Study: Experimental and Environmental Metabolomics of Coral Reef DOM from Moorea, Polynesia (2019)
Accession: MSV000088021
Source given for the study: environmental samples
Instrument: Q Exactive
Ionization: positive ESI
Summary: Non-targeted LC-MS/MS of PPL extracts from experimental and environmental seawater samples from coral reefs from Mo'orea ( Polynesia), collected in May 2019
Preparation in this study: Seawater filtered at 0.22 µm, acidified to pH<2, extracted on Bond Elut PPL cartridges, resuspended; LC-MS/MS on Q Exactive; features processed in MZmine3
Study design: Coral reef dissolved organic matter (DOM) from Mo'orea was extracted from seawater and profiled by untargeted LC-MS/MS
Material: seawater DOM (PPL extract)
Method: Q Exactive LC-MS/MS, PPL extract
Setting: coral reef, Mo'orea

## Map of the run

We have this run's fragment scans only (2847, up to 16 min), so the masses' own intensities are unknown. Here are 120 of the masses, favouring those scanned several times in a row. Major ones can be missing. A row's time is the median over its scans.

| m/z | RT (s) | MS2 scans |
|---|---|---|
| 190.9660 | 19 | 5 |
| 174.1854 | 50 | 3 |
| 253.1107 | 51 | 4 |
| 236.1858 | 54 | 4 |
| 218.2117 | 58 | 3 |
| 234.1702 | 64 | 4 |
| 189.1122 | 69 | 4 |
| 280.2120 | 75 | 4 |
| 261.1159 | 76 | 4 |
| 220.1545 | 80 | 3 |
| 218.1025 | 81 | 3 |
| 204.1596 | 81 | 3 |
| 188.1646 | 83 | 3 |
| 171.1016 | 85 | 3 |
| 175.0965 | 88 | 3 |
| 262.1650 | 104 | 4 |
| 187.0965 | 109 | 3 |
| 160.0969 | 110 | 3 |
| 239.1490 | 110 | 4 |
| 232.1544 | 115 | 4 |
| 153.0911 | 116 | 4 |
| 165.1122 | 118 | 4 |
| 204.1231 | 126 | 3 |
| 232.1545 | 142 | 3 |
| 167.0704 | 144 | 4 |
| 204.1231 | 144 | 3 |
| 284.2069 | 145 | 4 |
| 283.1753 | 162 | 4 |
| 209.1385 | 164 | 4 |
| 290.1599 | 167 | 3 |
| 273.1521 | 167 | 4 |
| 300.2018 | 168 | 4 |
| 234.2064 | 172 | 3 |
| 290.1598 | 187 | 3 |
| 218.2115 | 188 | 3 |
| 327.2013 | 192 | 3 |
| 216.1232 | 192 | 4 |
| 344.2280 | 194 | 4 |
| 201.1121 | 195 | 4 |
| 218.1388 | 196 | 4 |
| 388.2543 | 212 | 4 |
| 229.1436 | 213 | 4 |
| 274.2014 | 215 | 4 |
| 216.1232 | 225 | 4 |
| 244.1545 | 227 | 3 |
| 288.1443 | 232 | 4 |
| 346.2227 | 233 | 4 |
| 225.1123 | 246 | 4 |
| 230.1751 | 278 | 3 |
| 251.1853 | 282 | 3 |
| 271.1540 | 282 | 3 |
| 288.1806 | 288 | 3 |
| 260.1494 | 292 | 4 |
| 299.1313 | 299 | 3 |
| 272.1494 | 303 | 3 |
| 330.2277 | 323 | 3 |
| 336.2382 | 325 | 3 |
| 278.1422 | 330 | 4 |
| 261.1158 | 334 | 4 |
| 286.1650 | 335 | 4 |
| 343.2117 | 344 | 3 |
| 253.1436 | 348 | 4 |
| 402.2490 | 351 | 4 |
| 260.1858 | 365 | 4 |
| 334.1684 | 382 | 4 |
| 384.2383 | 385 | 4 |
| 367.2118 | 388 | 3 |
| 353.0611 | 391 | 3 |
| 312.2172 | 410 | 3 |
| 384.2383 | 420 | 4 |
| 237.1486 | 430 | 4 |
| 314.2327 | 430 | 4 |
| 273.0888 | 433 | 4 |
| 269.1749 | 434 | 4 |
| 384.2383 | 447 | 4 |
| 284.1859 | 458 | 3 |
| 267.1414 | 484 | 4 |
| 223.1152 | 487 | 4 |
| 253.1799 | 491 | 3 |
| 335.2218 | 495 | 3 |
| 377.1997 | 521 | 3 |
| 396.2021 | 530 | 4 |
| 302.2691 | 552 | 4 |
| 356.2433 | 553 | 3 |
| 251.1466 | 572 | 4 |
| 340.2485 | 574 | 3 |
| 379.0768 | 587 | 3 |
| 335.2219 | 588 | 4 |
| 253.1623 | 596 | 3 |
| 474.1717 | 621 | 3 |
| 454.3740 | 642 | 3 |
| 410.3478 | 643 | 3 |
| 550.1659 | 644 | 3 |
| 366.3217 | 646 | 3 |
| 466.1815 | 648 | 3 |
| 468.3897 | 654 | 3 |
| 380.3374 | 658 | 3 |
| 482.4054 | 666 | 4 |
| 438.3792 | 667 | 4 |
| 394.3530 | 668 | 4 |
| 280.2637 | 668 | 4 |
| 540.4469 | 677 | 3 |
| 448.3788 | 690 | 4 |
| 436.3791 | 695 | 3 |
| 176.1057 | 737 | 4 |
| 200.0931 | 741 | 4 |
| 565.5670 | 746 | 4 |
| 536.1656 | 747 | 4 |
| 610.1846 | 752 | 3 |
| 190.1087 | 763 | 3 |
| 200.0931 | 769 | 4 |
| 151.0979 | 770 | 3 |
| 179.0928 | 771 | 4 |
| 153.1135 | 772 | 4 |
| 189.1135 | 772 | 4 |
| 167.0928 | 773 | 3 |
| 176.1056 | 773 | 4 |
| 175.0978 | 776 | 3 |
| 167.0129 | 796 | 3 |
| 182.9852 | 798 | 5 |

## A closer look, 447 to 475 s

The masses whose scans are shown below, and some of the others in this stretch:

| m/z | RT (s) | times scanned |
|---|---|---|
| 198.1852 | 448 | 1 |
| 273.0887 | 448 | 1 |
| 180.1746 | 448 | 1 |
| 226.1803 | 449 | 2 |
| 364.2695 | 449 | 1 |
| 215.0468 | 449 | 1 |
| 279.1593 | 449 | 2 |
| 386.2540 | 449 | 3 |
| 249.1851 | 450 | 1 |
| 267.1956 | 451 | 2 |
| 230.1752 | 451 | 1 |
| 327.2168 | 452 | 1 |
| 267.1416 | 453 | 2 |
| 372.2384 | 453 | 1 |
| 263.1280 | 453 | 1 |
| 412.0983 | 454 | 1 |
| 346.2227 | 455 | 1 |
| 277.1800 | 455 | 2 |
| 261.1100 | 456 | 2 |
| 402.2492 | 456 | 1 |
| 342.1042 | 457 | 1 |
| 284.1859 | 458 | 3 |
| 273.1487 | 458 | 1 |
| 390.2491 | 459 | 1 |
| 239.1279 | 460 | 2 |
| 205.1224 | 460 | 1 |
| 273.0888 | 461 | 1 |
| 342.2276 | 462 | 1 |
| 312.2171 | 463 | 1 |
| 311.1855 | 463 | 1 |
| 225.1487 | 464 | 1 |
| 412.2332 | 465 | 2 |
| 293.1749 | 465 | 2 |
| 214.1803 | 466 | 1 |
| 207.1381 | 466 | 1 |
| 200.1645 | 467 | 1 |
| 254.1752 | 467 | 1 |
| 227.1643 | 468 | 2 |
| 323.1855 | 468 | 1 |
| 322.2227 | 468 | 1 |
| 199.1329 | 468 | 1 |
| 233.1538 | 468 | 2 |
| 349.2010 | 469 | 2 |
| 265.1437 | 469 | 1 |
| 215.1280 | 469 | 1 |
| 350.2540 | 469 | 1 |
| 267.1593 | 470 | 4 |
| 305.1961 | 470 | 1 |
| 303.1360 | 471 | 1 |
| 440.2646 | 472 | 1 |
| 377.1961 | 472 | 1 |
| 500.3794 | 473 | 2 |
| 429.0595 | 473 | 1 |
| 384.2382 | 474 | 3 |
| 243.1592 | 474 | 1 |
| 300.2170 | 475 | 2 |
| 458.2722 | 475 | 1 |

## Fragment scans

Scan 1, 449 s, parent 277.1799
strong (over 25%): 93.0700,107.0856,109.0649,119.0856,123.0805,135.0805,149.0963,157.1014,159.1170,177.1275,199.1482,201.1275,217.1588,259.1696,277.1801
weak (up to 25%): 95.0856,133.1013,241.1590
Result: Assigned ions: 199.1482 C15H19+, 159.1170 C12H15+. Composition C17H25O3+; not identified further. (p = 1.00)

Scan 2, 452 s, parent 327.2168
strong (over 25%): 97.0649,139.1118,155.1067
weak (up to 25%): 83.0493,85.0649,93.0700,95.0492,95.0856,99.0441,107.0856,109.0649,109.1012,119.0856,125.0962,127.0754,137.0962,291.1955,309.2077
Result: Assigned product ions: 155.1067 C9H15O2+, 139.1118 C9H15O+, 97.0649 C6H9O+. Composition C18H31O5+; not identified further. (p = 0.93)

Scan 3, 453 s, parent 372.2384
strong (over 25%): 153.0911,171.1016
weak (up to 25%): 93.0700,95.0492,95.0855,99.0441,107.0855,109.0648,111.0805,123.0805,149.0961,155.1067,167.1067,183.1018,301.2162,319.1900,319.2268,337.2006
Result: Fragment formulas: 171.1016 C9H15O3+, 153.0911 C9H13O2+, 111.0805 C7H11O+, 99.0441 C5H7O2+. Ion C19H34NO6+, likely [M+NH4]+ of C19H30O6; structure open. (p = 0.98)

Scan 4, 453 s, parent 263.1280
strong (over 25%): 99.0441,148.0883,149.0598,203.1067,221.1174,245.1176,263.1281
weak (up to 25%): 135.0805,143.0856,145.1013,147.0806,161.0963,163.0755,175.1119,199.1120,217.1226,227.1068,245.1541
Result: Fragments: 245.1176 C15H17O3+, 221.1174 C13H17O3+, 217.1226 C14H17O2+, 203.1067 C13H15O2+, 149.0598 C9H9O2+, 99.0441 C5H7O2+. Composition C15H19O4+; not identified further. (p = 1.00)

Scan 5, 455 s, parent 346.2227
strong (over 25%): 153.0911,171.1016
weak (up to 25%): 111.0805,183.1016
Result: Assigned product ions: 171.1016 C9H15O3+, 153.0911 C9H13O2+, 111.0805 C7H11O+. Composition C17H32NO6+; not identified further. (p = 1.00)

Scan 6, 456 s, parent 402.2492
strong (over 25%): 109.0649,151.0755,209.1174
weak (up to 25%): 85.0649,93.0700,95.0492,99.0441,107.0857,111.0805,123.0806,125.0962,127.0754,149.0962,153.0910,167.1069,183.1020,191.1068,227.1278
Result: Assigned product ions: 209.1174 C12H17O3+, 151.0755 C9H11O2+, 109.0649 C7H9O+. Ion C20H36NO7+, likely [M+NH4]+ of C20H32O7; structure open. (p = 0.98)

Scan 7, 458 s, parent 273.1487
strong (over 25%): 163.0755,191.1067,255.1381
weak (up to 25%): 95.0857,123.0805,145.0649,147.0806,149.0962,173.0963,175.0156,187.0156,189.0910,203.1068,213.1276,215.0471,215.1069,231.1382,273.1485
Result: Fragments: 255.1381 C17H19O2+, 191.1067 C12H15O2+, 163.0755 C10H11O2+. Composition C17H21O3+; not identified further. (p = 1.00)

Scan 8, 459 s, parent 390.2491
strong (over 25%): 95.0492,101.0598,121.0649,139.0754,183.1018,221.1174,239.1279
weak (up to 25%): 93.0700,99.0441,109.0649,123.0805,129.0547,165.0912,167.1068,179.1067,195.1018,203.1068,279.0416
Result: Ion C19H36NO7+, likely [M+NH4]+ of C19H32O7; structure open. A better scan would help confirm this. (p = 0.84).
Possible structures for C19H32O7 [M+NH4]+ (probability):
- Cc1ccc(OCCOCCOCCOCCOCCOCCO)cc1 (in silico) 0.08
- Cc1cccc(OCCOCCOCCOCCOCCOCCO)c1 (in silico) 0.03
- something else 0.89

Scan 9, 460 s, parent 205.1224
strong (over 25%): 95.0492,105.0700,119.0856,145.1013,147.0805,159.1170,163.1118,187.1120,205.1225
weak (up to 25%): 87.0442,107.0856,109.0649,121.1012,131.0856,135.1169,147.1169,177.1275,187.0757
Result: Assigned ions: 163.1118 C11H15O+, 147.0805 C10H11O+, 145.1013 C11H13+, 119.0856 C9H11+, 105.0700 C8H9+, 95.0492 C6H7O+. Composition C13H17O2+; not identified further. (p = 1.00)

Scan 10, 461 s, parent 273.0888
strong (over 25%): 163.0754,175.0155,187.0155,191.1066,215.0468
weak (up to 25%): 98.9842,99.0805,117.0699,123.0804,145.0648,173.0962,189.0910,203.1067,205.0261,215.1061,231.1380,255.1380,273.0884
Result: Best ion formula, uncertain: C12H18O5P+. A better scan would help confirm this. (p = 0.76)

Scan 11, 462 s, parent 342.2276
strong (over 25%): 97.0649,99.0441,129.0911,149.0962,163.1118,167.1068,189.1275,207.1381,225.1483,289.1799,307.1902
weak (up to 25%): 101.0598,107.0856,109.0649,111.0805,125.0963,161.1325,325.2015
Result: Assigned product ions: 307.1902 C18H27O4+, 207.1381 C13H19O2+, 99.0441 C5H7O2+. Composition C18H32NO5+; not identified further. (p = 0.99)

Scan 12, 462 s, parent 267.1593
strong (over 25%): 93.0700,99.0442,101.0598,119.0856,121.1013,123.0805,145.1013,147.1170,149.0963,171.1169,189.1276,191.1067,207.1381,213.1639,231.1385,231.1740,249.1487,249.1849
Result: Assigned ions: 249.1487 C15H21O3+, 231.1385 C15H19O2+, 191.1067 C12H15O2+, 189.1276 C13H17O+, 171.1169 C13H15+, 101.0598 C5H9O2+. Composition C15H23O4+; not identified further. (p = 1.00).
Possible structures (probability):
- Dihydroartemisinin, CC1CCC2C(C)C(O)OC3OC4(C)CCC1C32OO4 as [M+H-H2O]+ 0.39
- CC1=COC2OC3(C)CCC4C(C)CCC1C24OO3 as [M+H]+ 0.13
- Deoxyartemisinin, CC1CCC2C(C)C(=O)OC3OC4(C)CCC1C32O4 as [M+H]+ 0.05
- CCC12CCC3C(C)CCC4CC(=O)OC(O1)C43O2 as [M+H]+ 0.03
- something else 0.40

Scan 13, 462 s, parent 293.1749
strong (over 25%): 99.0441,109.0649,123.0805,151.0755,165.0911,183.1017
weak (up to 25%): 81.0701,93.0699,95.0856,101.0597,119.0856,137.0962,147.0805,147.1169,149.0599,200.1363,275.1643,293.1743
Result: Fragments: 183.1017 C10H15O3+, 165.0911 C10H13O2+, 151.0755 C9H11O2+, 109.0649 C7H9O+. Composition C17H25O4+; not identified further. (p = 1.00)

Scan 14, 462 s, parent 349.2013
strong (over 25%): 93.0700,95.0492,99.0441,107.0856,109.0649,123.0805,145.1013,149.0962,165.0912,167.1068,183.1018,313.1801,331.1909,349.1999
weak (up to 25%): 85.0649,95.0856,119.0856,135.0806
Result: Assigned ions: 331.1909 C20H27O4+, 183.1018 C10H15O3+, 165.0912 C10H13O2+, 145.1013 C11H13+, 109.0649 C7H9O+, 99.0441 C5H7O2+. Composition C20H29O5+; not identified further. (p = 0.99)

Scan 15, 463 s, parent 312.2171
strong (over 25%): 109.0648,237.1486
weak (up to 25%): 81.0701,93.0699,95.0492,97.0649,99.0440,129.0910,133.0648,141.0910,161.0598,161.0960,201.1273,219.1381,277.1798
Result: Fragment formulas: 237.1486 C14H21O3+, 161.0598 C10H9O2+, 141.0910 C8H13O2+, 133.0648 C9H9O+, 109.0648 C7H9O+, 95.0492 C6H7O+. Composition C17H30NO4+; not identified further. (p = 1.00)

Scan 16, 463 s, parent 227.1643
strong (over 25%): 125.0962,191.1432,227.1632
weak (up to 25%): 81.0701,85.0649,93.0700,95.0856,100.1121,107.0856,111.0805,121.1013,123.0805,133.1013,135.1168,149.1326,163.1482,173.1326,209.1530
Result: Fragments: 209.1530 C13H21O2+, 191.1432 C13H19O+, 125.0962 C8H13O+. Composition C13H23O3+; not identified further. (p = 1.00)

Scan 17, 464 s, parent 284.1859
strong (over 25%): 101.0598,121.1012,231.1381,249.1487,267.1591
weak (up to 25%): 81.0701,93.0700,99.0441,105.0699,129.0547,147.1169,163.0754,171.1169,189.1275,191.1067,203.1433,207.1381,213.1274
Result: Fragment formulas: 267.1591 C15H23O4+, 249.1487 C15H21O3+, 231.1381 C15H19O2+, 191.1067 C12H15O2+, 171.1169 C13H15+, 101.0598 C5H9O2+. Ion C15H26NO4+, likely [M+NH4]+ of C15H22O4; structure open. (p = 0.99)

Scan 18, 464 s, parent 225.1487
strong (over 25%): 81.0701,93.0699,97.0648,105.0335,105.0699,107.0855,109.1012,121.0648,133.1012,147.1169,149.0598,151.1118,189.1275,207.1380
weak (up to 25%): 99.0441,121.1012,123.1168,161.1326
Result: Assigned ions: 151.1118 C10H15O+, 121.0648 C8H9O+, 109.1012 C8H13+, 107.0855 C8H11+, 97.0648 C6H9O+, 93.0699 C7H9+. Composition C13H21O3+; not identified further. (p = 1.00)

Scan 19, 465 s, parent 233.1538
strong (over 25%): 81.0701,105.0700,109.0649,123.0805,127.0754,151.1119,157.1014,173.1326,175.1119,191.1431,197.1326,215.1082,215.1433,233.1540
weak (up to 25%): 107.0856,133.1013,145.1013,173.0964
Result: Peaks explained: 215.1433 C15H19O+, 191.1431 C13H19O+, 175.1119 C12H15O+, 173.1326 C13H17+, 127.0754 C7H11O2+, 81.0701 C6H9+. Composition C15H21O2+; not identified further. (p = 1.00)

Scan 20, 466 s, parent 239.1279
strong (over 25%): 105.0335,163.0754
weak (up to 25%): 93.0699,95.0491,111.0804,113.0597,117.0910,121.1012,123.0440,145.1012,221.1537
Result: Peaks explained: 163.0754 C10H11O2+, 105.0335 C7H5O+. Ion C13H19O4+, likely [M+H]+ of C13H18O4; structure open. (p = 0.99) Likely class: Benzene and substituted derivatives.

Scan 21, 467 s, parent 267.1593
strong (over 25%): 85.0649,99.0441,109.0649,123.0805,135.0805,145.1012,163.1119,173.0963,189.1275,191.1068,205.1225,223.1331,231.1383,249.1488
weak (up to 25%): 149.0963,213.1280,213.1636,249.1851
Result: Assigned product ions: 231.1383 C15H19O2+, 99.0441 C5H7O2+. Composition C15H23O4+; not identified further. (p = 1.00)

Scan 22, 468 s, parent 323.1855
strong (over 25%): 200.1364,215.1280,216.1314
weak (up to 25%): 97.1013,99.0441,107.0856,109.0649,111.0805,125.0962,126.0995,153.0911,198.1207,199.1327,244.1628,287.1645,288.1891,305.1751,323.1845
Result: Assigned ions: 215.1280 C11H19O4+, 199.1327 C11H19O3+, 153.0911 C9H13O2+, 125.0962 C8H13O+. Best ion formula, uncertain: C18H27O5+. Much of the strong signal is not assigned to this ion.

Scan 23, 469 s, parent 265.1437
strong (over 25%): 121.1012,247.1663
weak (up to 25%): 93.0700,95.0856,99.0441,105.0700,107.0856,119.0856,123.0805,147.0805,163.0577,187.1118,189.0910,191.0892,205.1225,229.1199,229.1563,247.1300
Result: Composition C15H21O4+; not identified further. (p = 1.00)

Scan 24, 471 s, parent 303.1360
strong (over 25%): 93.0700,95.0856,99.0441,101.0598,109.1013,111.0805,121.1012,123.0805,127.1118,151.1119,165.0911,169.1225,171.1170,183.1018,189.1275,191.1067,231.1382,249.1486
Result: Fragments with one fitting formula: 169.1225 C10H17O2+, 165.0911 C10H13O2+, 151.1119 C10H15O+, 111.0805 C7H11O+, 101.0598 C5H9O2+.

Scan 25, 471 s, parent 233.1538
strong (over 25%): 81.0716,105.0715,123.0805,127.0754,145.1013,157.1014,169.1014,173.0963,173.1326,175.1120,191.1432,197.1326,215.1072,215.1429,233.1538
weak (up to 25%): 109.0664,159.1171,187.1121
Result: Neutral losses: H2O to 215.1429, 2 H2O to 197.1326, C2H2O to 191.1432, C2H4O2 to 173.1326. Assigned product ions: 215.1429 C15H19O+, 191.1432 C13H19O+, 175.1120 C12H15O+. Composition C15H21O2+; not identified further. (p = 1.00)

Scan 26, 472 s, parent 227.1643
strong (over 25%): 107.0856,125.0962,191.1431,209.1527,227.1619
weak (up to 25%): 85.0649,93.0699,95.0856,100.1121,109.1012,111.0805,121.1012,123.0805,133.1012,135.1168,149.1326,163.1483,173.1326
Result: Neutral losses: H2O to 209.1527, 2 H2O to 191.1431, 3 H2O to 173.1326, CH2O2 + H2O to 163.1483. Assigned ions: 191.1431 C13H19O+, 125.0962 C8H13O+, 107.0856 C8H11+. Ion C13H23O3+, likely [M+H]+ of C13H22O3; structure open. (p = 0.78)

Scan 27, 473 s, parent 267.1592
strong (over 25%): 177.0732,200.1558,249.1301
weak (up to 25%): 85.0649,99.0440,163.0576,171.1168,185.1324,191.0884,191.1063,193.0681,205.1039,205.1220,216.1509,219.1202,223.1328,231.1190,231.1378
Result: Fragment formulas: 231.1378 C15H19O2+, 223.1328 C13H19O3+, 205.1220 C13H17O2+, 185.1324 C14H17+, 171.1168 C13H15+, 99.0440 C5H7O2+. Composition C15H23O4+; not identified further. Much of the strong signal is not assigned to this ion.

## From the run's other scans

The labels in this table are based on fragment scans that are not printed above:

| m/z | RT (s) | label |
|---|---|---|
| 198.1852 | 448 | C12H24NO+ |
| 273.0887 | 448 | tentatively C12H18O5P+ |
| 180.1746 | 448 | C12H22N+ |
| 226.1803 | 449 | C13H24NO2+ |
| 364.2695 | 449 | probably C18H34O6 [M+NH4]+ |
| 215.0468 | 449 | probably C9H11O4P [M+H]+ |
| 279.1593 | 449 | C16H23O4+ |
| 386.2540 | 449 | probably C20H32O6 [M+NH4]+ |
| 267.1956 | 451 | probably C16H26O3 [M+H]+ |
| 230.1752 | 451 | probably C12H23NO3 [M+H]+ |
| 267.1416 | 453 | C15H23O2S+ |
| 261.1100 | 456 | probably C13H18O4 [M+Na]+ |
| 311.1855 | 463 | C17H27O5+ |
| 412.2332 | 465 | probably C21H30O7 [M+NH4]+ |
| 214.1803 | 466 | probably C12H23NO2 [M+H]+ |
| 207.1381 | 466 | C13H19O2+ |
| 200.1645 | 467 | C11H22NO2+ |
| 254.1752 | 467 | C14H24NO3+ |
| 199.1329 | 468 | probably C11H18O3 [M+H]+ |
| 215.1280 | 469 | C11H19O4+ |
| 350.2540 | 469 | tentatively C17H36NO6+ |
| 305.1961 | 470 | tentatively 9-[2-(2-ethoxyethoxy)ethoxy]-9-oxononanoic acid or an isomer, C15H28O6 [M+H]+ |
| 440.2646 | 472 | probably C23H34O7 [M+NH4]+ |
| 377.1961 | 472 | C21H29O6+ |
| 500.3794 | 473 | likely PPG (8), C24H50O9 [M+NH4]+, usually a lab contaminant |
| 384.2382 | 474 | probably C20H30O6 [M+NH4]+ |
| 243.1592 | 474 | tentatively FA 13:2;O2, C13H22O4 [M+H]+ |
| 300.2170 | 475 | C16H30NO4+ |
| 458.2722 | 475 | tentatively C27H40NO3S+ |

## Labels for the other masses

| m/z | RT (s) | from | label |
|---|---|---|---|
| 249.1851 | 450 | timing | probably [M+H-H2O]+ of the molecule that gives 267.1956 (C16H26O3) |
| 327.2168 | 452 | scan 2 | C18H31O5+ |
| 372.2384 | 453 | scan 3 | probably C19H30O6 [M+NH4]+ |
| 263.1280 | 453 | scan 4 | C15H19O4+ |
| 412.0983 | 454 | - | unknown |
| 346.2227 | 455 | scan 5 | C17H32NO6+ |
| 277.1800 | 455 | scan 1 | C17H25O3+ |
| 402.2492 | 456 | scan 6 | probably C20H32O7 [M+NH4]+ |
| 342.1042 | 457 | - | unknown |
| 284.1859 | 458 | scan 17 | probably C15H22O4 [M+NH4]+ |
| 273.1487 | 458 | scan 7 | C17H21O3+ |
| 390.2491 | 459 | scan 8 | probably C19H32O7 [M+NH4]+ |
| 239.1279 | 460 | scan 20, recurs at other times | probably C13H18O4 [M+H]+ (perhaps background, or a peak's tail) |
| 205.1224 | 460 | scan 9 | C13H17O2+ |
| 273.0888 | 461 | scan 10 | tentatively C12H18O5P+ |
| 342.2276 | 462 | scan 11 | C18H32NO5+ |
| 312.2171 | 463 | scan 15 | C17H30NO4+ |
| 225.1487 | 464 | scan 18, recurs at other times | C13H21O3+ (perhaps background, or a peak's tail) |
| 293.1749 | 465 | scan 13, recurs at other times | C17H25O4+ (perhaps background, or a peak's tail) |
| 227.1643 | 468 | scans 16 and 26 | probably C13H22O3 [M+H]+ |
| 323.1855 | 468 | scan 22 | tentatively C18H27O5+ (the spectrum may be mixed) |
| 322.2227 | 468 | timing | probably [M+NH4]+ of the molecule that gives 305.1961 (C15H28O6) |
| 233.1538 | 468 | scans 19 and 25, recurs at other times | C15H21O2+ (perhaps background, or a peak's tail) |
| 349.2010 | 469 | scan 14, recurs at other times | C20H29O5+ (perhaps background, or a peak's tail) |
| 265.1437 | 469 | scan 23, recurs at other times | C15H21O4+ (perhaps background, or a peak's tail) |
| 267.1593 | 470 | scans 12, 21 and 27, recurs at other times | C15H23O4+ (perhaps background, or a peak's tail) |
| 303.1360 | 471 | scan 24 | unknown |
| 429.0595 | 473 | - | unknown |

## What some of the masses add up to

- At 451 s, 2 masses probably come from one molecule, C16H26O3: 267.1956 [M+H]+ and 249.1851 [M+H-H2O]+.
- At 470 s, 2 masses probably come from one molecule, tentatively 9-[2-(2-ethoxyethoxy)ethoxy]-9-oxononanoic acid or an isomer (C15H28O6): 305.1961 [M+H]+ and 322.2227 [M+NH4]+.